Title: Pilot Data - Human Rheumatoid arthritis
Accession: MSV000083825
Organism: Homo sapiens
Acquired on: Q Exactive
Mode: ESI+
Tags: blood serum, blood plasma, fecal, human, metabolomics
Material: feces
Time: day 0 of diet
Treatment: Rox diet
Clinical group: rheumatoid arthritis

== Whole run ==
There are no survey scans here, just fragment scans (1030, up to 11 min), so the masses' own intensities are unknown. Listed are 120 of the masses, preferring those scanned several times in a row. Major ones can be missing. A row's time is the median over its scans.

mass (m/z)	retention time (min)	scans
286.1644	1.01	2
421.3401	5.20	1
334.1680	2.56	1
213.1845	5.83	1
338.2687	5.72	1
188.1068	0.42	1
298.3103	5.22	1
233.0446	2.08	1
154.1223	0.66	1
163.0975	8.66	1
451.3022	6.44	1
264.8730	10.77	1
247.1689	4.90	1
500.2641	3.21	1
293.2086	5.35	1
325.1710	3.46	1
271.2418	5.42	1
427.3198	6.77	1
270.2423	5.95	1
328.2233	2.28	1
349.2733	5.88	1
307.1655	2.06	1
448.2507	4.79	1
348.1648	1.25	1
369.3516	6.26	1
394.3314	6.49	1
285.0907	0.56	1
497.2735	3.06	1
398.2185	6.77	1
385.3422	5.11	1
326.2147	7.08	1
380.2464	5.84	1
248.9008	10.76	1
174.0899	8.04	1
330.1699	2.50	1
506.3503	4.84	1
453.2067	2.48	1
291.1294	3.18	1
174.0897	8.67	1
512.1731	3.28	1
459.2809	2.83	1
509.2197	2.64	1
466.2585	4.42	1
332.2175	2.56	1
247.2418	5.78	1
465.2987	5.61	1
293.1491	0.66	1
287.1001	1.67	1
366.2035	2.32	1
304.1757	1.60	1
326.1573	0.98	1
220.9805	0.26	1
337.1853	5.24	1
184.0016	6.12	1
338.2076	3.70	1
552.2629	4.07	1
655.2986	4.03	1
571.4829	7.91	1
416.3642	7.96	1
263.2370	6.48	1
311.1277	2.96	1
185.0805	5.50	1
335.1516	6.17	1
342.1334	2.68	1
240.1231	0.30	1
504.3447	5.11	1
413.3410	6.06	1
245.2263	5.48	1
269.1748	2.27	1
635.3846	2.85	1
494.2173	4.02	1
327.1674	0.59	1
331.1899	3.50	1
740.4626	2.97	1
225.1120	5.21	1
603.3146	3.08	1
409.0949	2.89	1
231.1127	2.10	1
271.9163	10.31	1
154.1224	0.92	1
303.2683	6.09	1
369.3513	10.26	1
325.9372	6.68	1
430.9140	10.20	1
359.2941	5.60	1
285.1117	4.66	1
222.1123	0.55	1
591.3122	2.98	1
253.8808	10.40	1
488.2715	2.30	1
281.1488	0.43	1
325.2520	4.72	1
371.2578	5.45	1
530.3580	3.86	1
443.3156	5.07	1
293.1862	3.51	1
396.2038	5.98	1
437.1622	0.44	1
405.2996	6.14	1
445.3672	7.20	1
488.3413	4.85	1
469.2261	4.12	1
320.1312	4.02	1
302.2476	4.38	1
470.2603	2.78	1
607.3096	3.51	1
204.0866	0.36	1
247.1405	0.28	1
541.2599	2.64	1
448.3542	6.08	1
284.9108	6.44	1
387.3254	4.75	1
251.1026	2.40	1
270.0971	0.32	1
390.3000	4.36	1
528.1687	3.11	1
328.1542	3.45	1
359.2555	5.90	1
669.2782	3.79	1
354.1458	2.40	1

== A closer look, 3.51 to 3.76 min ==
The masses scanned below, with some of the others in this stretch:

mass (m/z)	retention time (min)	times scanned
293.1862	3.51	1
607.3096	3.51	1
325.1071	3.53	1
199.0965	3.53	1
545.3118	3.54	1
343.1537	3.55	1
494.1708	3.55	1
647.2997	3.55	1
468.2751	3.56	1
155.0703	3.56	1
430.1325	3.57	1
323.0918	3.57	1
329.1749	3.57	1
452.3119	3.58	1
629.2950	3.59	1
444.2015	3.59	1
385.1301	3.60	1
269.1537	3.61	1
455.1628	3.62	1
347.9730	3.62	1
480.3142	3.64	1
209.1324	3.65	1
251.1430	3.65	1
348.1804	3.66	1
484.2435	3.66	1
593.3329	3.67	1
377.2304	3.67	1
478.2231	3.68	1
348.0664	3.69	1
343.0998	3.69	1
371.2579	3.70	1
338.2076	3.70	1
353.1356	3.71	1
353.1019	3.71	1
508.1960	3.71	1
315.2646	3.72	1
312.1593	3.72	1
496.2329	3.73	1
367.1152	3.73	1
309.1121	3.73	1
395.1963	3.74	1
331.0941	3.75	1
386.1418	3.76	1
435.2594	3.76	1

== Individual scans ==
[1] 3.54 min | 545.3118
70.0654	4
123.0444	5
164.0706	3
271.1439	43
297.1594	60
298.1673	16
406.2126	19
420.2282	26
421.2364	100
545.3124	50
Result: Low-mass fragments fit 123.0444 C7H7O2+. Formula candidates: C32H41N4O4+, score 0.15.

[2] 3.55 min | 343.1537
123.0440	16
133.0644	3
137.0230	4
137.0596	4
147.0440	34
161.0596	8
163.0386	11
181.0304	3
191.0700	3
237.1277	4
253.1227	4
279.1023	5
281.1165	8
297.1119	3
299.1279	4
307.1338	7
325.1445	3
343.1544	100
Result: The ion is C20H23O5+.
Peak formulas, by exact mass:
- 343.1544: C20H23O5+ precursor
- 325.1445: C20H21O4+ (H2O lost)
- 307.1338: C20H19O3+ (2 H2O lost)
- 299.1279: C18H19O4+ (C2H4O lost)
- 297.1119: C18H17O4+ (C2H6O lost)
- 281.1165: C18H17O3+ (C2H6O2 lost)
- 279.1023: C18H15O3+
- 253.1227: C17H17O2+ (C3H6O3 lost)
- 237.1277: C17H17O+ (C3H6O4 lost)
- 191.0700: C11H11O3+ (C9H12O2 lost)
- 163.0386: C9H7O3+ (C11H16O2 lost)
- 161.0596: C10H9O2+ (C10H14O3 lost)
- 147.0440: C9H7O2+ (C11H16O3 lost)
- 137.0596: C8H9O2+
- 137.0230: C7H5O3+
- 133.0644: C9H9O+
- 123.0440: C7H7O2+

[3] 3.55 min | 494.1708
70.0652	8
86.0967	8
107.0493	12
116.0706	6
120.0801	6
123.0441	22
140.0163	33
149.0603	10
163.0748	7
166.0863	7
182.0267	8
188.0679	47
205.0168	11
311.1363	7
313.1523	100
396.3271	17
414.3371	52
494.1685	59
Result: Low-mass fragments fit 123.0441 C7H7O2+, 116.0706 C5H10NO2+, 107.0493 C7H7O+, 86.0967 C5H12N+, 70.0652 C4H8N+.

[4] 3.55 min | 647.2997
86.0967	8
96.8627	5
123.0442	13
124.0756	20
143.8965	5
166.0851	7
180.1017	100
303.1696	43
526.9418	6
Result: Low-mass fragments fit 124.0756 C7H10NO+, 123.0442 C7H7O2+, 86.0967 C5H12N+.

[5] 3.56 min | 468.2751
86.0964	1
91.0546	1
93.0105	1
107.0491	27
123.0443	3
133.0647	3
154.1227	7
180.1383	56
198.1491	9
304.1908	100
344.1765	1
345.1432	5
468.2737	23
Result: Formula candidates: C28H38NO5+, score 0.55. Under C28H38NO5+: assigned ions: 304.1908 C18H26NO3+, 198.1491 C11H20NO2+, 180.1383 C11H18NO+, 154.1227 C9H16NO+, 107.0491 C7H7O+.

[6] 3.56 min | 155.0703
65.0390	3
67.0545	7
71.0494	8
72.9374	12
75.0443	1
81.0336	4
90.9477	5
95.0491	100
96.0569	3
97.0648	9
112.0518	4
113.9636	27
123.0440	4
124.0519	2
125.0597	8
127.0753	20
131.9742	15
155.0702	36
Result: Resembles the [M+H]+ spectrum of 3,4-Dimethoxy-5-hydroxybenzaldehyde (COc1cc(C=O)cc(O)c1OC, m/z 183.0652); the precursor differs by -CO. So [M+H]+ of C8H10O3. The scaffold is a hypothesis.
Peak formulas, by exact mass:
- 155.0702: C8H11O3+ precursor
- 127.0753: C7H11O2+ (CO lost)
- 123.0440: C7H7O2+ (CH4O lost)
- 95.0491: C6H7O+ (C2H4O2 lost)
- 67.0545: C5H7+ (C3H4O3 lost)
- 65.0390: C5H5+ (C3H6O3 lost)

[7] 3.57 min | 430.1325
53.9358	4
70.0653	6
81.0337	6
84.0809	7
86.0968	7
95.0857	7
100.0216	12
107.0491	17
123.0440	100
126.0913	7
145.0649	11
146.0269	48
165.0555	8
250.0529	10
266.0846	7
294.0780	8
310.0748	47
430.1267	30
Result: Low-mass fragments fit 126.0913 C7H12NO+, 123.0440 C7H7O2+, 107.0491 C7H7O+, 95.0857 C7H11+, 86.0968 C5H12N+, 84.0809 C5H10N+, 81.0337 C5H5O+, 70.0653 C4H8N+. Formula candidates: C22H24NO6S+, score 0.09.

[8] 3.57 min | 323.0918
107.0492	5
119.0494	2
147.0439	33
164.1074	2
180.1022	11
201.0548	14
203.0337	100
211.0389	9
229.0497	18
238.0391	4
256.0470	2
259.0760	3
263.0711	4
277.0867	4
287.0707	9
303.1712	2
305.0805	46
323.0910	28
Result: Likely formula C19H14O5 ([M+H]+, ion C19H15O5+).
Peak formulas, by exact mass:
- 323.0910: C19H15O5+ precursor
- 305.0805: C19H13O4+ (H2O lost)
- 287.0707: C19H11O3+ (2 H2O lost)
- 277.0867: C18H13O3+ (CH2O2 lost)
- 229.0497: C13H9O4+ (C6H6O lost)
- 211.0389: C13H7O3+ (C6H8O2 lost)
- 203.0337: C11H7O4+ (C8H8O lost)
- 201.0548: C12H9O3+ (C7H6O2 lost)
- 147.0439: C9H7O2+ (C10H8O3 lost)
- 107.0492: C7H7O+

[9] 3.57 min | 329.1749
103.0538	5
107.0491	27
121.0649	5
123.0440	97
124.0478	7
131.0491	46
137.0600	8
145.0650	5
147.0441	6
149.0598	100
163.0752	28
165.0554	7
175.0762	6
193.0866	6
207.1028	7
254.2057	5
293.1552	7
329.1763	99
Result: Likely formula C20H24O4 ([M+H]+, ion C20H25O4+).
Chance of each structure for C20H24O4 [M+H]+:
- CC(CCc1ccc(O)cc1)CC(=O)CCc1ccc(O)c(O)c1: 0.10
- not listed: 0.90
Peak formulas, by exact mass:
- 329.1763: C20H25O4+ precursor
- 193.0866: C11H13O3+ (C9H12O lost)
- 175.0762: C11H11O2+ (C9H14O2 lost)
- 165.0554: C9H9O3+ (C11H16O lost)
- 163.0752: C10H11O2+ (C10H14O2 lost)
- 149.0598: C9H9O2+ (C11H16O2 lost)
- 147.0441: C9H7O2+ (C11H18O2 lost)
- 145.0650: C10H9O+ (C10H16O3 lost)
- 137.0600: C8H9O2+ (C12H16O2 lost)
- 131.0491: C9H7O+ (C11H18O3 lost)
- 123.0440: C7H7O2+
- 121.0649: C8H9O+
- 107.0491: C7H7O+
- 103.0538: C8H7+

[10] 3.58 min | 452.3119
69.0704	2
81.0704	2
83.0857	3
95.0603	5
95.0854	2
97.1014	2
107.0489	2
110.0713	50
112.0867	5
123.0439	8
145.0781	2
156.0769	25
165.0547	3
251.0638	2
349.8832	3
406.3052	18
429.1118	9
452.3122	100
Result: Likely formula C24H41N3O5 ([M+H]+, ion C24H42N3O5+). Likely class: Carboxylic acids and derivatives.
Chance of each structure for C24H41N3O5 [M+H]+:
- O=C(O)CCCCCCCCCCCCCCCCC(=O)NC(Cc1cnc[nH]1)C(=O)O (in silico): 0.12
- O=C(CCCCCCCC1OC1CCCCCCCCO)NC(Cc1cnc[nH]1)C(=O)O (in silico): 0.04
- not listed: 0.84
Peak formulas, by exact mass:
- 452.3122: C24H42N3O5+ precursor
- 406.3052: C23H40N3O3+ (CH2O2 lost)
- 165.0547: C9H9O3+
- 156.0769: C6H10N3O2+
- 123.0439: C7H7O2+
- 112.0867: C5H10N3+
- 110.0713: C5H8N3+
- 107.0489: C7H7O+
- 97.1014: C7H13+
- 95.0854: C7H11+
- 95.0603: C5H7N2+
- 83.0857: C6H11+
- 81.0704: C6H9+
- 69.0704: C5H9+

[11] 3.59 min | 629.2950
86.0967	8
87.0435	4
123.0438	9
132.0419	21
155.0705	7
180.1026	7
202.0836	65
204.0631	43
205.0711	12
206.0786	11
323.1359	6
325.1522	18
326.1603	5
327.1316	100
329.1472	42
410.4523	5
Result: Likely formula C33H42N4O7 ([M+Na]+, ion C33H42N4NaO7+). Likely class: Tetrapyrroles and derivatives.
Peak formulas, by exact mass:
- 329.1472: C16H22N2NaO4+
- 327.1316: C16H20N2NaO4+
- 326.1603: C16H24NO6+
- 325.1522: C17H22N2NaO3+
- 206.0786: C9H13NNaO3+
- 204.0631: C9H11NNaO3+
- 202.0836: C10H13NNaO2+
- 180.1026: C10H14NO2+
- 155.0705: C8H11O3+
- 132.0419: C6H7NNaO+
- 123.0438: C7H7O2+
- 87.0435: C4H7O2+
- 86.0967: C5H12N+

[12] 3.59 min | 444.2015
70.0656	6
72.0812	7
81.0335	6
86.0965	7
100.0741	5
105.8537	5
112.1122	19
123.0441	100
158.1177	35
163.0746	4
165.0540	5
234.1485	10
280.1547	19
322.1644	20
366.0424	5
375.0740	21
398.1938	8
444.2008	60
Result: Low-mass fragments fit 158.1177 C8H16NO2+, 123.0441 C7H7O2+, 112.1122 C7H14N+, 86.0965 C5H12N+, 81.0335 C5H5O+, 72.0812 C4H10N+, 70.0656 C4H8N+.

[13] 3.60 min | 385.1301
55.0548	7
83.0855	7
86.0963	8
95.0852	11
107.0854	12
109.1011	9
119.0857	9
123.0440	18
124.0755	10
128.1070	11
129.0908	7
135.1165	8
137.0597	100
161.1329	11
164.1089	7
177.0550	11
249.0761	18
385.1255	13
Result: Low-mass fragments fit 161.1329 C12H17+, 135.1165 C10H15+, 129.0908 C7H13O2+, 128.1070 C7H14NO+, 124.0755 C7H10NO+, 123.0440 C7H7O2+, 119.0857 C9H11+, 109.1011 C8H13+, 107.0854 C8H11+, 95.0852 C7H11+, 86.0963 C5H12N+, 83.0855 C6H11+, 55.0548 C4H7+.

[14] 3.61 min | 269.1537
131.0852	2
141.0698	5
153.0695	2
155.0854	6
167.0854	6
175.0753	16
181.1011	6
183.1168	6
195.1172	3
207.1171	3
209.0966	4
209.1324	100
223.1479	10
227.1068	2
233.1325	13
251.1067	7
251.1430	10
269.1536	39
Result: The ion is C18H21O2+.
Peak formulas, by exact mass:
- 269.1536: C18H21O2+ precursor
- 251.1430: C18H19O+ (H2O lost)
- 233.1325: C18H17+ (2 H2O lost)
- 223.1479: C17H19+ (CH2O2 lost)
- 209.1324: C16H17+ (C2H4O2 lost)
- 209.0966: C15H13O+ (C3H8O lost)
- 183.1168: C14H15+ (C4H6O2 lost)
- 181.1011: C14H13+ (C4H8O2 lost)
- 175.0753: C11H11O2+ (C7H10 lost)
- 167.0854: C13H11+ (C5H10O2 lost)
- 155.0854: C12H11+ (C6H10O2 lost)
- 141.0698: C11H9+ (C7H12O2 lost)

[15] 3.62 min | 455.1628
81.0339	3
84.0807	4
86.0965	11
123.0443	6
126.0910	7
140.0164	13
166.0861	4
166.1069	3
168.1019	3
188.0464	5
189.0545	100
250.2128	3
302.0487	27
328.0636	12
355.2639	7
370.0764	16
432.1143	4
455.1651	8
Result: Formula candidates: C24H27N2O5S+, score 0.71; C18H28N2NaO10+, score 0.25. If right, neutral C24H26N2O5S, [M+H]+. Under C24H27N2O5S+: fragment formulas: 328.0636 C17H14NO4S+, 302.0487 C15H12NO4S+, 189.0545 C11H9O3+, 140.0164 C6H6NOS+, 126.0910 C7H12NO+, 123.0443 C7H7O2+, 86.0965 C5H12N+.

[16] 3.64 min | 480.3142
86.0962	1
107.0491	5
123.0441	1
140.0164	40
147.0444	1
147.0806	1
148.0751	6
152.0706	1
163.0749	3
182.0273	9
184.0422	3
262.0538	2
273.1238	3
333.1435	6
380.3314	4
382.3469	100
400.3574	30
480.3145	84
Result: Precursor loses SO3 to 400.3574. Formula candidates: C27H46NO4S+, score 0.71. If right, neutral C27H45NO4S, [M+H]+. Under C27H46NO4S+: assigned ions: 400.3574 C27H46NO+, 382.3469 C27H44N+, 380.3314 C27H42N+, 182.0273 C8H8NO2S+, 148.0751 C9H10NO+, 140.0164 C6H6NOS+, 107.0491 C7H7O+.

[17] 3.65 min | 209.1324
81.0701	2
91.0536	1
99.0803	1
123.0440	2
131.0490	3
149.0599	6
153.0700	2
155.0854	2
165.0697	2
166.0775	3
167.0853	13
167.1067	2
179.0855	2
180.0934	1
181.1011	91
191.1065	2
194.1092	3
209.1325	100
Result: The ion is C16H17+.
Peak formulas, by exact mass:
- 209.1325: C16H17+ precursor
- 181.1011: C14H13+ (C2H4 lost)
- 167.0853: C13H11+ (C3H6 lost)

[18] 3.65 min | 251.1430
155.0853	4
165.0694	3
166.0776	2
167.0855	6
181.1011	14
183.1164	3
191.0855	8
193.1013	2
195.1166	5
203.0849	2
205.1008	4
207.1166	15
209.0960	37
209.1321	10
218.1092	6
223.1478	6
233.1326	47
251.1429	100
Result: The ion is C18H19O+.
Peak formulas, by exact mass:
- 251.1429: C18H19O+ precursor
- 233.1326: C18H17+ (H2O lost)
- 223.1478: C17H19+ (CO lost)
- 218.1092: C17H14+•
- 209.1321: C16H17+ (C2H2O lost)
- 209.0960: C15H13O+ (C3H6 lost)
- 207.1166: C16H15+ (C2H4O lost)
- 205.1008: C16H13+ (C2H6O lost)
- 203.0849: C16H11+
- 195.1166: C15H15+ (C3H4O lost)
- 193.1013: C15H13+ (C3H6O lost)
- 191.0855: C15H11+ (C3H8O lost)
- 183.1164: C14H15+ (C4H4O lost)
- 181.1011: C14H13+ (C4H6O lost)
- 167.0855: C13H11+ (C5H8O lost)
- 165.0694: C13H9+ (C5H10O lost)
- 155.0853: C12H11+ (C6H8O lost)

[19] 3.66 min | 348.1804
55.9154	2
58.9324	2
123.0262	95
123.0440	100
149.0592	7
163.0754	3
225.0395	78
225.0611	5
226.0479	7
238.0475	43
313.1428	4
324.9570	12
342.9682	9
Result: [M+NH4]+ of C19H22O5; a weak lead is 1,7-bis(3,4-dihydroxyphenyl)heptan-3-one, O=C(CCCCc1ccc(O)c(O)c1)CCc1ccc(O)c(O)c1 or something close to it. Much of the strong signal is not assigned to this ion.

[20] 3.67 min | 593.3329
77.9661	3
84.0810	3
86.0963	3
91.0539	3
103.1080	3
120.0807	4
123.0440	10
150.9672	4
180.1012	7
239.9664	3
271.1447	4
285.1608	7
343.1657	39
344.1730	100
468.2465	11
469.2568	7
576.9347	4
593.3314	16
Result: Likely formula C33H44N4O6 ([M+H]+, ion C33H45N4O6+). Likely class: Tetrapyrroles and derivatives.
Chance of each structure for C33H44N4O6 [M+H]+:
- CCC1=C(C)C(Cc2[nH]c(C=C3N=C(CC4NC(=O)C(C)C4CC)C(C)=C3CCC(=O)O)c(CCC(=O)O)c2C)NC1=O (in silico): 0.16
- not listed: 0.84
Peak formulas, by exact mass:
- 593.3314: C33H45N4O6+ precursor
- 344.1730: C19H24N2O4+•
- 343.1657: C19H23N2O4+
- 285.1608: C17H21N2O2+
- 180.1012: C10H14NO2+
- 123.0440: C7H7O2+
- 120.0807: C8H10N+

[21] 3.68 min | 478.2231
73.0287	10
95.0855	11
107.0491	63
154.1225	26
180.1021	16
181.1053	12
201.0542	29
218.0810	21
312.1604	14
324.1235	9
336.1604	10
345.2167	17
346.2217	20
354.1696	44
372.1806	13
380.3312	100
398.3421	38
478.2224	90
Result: Low-mass fragments fit 154.1225 C9H16NO+, 107.0491 C7H7O+, 95.0855 C7H11+, 73.0287 C3H5O2+.

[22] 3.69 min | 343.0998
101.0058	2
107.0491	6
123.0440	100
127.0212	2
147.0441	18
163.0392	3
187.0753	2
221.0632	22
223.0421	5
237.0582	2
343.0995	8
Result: Formula candidates: C19H19O4S+, score 0.64; C13H20NaO9+, score 0.36. If right, neutral C19H18O4S, [M+H]+. Under C19H19O4S+: assigned product ions: 223.0421 C11H11O3S+, 221.0632 C12H13O2S+, 147.0441 C9H7O2+, 123.0440 C7H7O2+, 107.0491 C7H7O+.

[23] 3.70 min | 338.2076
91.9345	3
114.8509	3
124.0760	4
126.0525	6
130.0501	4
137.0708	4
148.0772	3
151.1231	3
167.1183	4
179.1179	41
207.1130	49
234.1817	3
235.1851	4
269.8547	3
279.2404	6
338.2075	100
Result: Formula candidates: C17H28N3O4+, score 0.54. If right, neutral C17H27N3O4, [M+H]+. Under C17H28N3O4+: assigned product ions: 234.1817 C10H24N3O3+, 207.1130 C11H15N2O2+, 179.1179 C10H15N2O+, 167.1183 C9H15N2O+, 151.1231 C9H15N2+, 137.0708 C7H9N2O+, 130.0501 C5H8NO3+, 124.0760 C7H10NO+.

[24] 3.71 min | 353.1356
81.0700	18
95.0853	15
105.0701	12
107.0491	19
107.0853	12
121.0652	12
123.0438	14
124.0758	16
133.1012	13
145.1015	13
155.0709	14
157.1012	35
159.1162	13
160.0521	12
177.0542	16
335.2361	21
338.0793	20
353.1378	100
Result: Appears at about the same time as scan 19, and the two masses fit one molecule, C19H22O5, as [M+NH4]+ there and [M+Na]+ here. So this ion is probably C19H22NaO5+.
Peak formulas, by exact mass:
- 353.1378: C19H22NaO5+ precursor
- 177.0542: C10H9O3+ (C9H13NaO2 lost)
- 160.0521: C10H8O2+•
- 159.1162: C12H15+ (C7H7NaO5 lost)
- 157.1012: C12H13+ (C7H9NaO5 lost)
- 155.0709: C8H11O3+ (C11H11NaO2 lost)
- 145.1015: C11H13+
- 133.1012: C10H13+
- 123.0438: C7H7O2+
- 121.0652: C8H9O+
- 107.0853: C8H11+
- 107.0491: C7H7O+
- 105.0701: C8H9+
- 95.0853: C7H11+
- 81.0700: C6H9+

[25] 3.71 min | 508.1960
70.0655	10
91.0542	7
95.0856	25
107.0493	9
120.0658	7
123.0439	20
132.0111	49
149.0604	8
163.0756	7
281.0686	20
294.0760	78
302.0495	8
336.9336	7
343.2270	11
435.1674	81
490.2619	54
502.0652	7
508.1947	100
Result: Low-mass fragments fit 123.0439 C7H7O2+, 120.0658 C4H10NO3+, 107.0493 C7H7O+, 95.0856 C7H11+, 91.0542 C7H7+, 70.0655 C4H8N+.

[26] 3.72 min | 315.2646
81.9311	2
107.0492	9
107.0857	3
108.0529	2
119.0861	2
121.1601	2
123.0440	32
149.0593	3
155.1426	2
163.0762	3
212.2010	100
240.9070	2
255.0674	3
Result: Best ion formula, uncertain: C17H35N2O3+. Another ion of the same compound would help confirm this.
Peak formulas, by exact mass:
- 212.2010: C13H26NO+ (C4H9NO2 lost)
- 123.0440: C7H7O2+
- 107.0492: C7H7O+

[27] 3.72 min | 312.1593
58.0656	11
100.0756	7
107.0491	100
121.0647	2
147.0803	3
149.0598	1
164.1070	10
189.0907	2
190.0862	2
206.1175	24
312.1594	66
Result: The ion is C19H22NO3+.
Peak formulas, by exact mass:
- 312.1594: C19H22NO3+ precursor
- 206.1175: C12H16NO2+ (C7H6O lost)
- 164.1070: C10H14NO+ (C9H8O2 lost)
- 107.0491: C7H7O+
- 100.0756: C5H10NO+
- 58.0656: C3H8N+

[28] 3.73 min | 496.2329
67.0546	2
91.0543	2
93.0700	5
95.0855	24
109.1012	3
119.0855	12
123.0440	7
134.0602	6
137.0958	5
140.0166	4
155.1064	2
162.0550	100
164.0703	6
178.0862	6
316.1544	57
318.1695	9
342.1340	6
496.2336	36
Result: Formula only (level 4): ion C28H34NO7+; adduct uncertain.
Peak formulas, by exact mass:
- 496.2336: C28H34NO7+ precursor
- 342.1340: C19H20NO5+ (C9H14O2 lost)
- 318.1695: C18H24NO4+ (C10H10O3 lost)
- 316.1544: C18H22NO4+ (C10H12O3 lost)
- 178.0862: C10H12NO2+
- 164.0703: C9H10NO2+
- 162.0550: C9H8NO2+
- 137.0958: C9H13O+
- 134.0602: C8H8NO+
- 123.0440: C7H7O2+
- 119.0855: C9H11+
- 95.0855: C7H11+
- 93.0700: C7H9+

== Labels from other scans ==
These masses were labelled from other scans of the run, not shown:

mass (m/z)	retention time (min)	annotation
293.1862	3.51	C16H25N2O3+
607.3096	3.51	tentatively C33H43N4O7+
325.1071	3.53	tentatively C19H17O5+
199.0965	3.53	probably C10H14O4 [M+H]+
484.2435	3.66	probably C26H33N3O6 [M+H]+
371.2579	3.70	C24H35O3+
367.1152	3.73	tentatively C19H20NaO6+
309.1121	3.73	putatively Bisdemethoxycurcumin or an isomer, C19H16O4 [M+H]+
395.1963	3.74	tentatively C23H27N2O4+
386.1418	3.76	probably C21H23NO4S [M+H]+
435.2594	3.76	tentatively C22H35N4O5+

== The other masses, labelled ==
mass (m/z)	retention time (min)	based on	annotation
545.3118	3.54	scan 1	unknown
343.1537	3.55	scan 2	C20H23O5+
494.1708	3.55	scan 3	unknown
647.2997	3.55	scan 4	unknown
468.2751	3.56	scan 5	unknown
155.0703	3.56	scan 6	probably C8H10O3 [M+H]+
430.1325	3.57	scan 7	unknown
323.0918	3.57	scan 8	probably C19H14O5 [M+H]+
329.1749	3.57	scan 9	probably C20H24O4 [M+H]+
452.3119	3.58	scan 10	probably C24H41N3O5 [M+H]+
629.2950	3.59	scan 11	probably C33H42N4O7 [M+Na]+
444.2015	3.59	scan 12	unknown
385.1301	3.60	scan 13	unknown
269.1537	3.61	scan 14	C18H21O2+
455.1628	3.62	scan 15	unknown
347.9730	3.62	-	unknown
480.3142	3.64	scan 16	unknown
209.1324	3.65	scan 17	C16H17+
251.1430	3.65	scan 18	C18H19O+
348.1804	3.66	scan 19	tentatively 1,7-bis(3,4-dihydroxyphenyl)heptan-3-one or an isomer, C19H22O5 [M+NH4]+ (the spectrum may be mixed)
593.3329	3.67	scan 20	probably C33H44N4O6 [M+H]+
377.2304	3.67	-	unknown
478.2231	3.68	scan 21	unknown
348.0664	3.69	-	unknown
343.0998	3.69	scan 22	unknown
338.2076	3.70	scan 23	unknown
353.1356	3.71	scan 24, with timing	probably [M+Na]+ of the molecule that gives 348.1804 (tentatively 1,7-bis(3,4-dihydroxyphenyl)heptan-3-one or an isomer)
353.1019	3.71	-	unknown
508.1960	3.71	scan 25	unknown
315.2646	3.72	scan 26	tentatively C17H35N2O3+
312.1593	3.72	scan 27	C19H22NO3+
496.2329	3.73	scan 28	C28H34NO7+
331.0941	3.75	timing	probably [M+Na]+ of the molecule that gives 309.1121 (putatively Bisdemethoxycurcumin or an isomer)

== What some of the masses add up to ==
- At 3.66 min, 2 masses probably come from one molecule, tentatively 1,7-bis(3,4-dihydroxyphenyl)heptan-3-one or an isomer (C19H22O5): 348.1804 [M+NH4]+ and 353.1356 [M+Na]+.
- At 3.73 min, 2 masses probably come from one molecule, putatively Bisdemethoxycurcumin or an isomer (C19H16O4): 309.1121 [M+H]+ and 331.0941 [M+Na]+.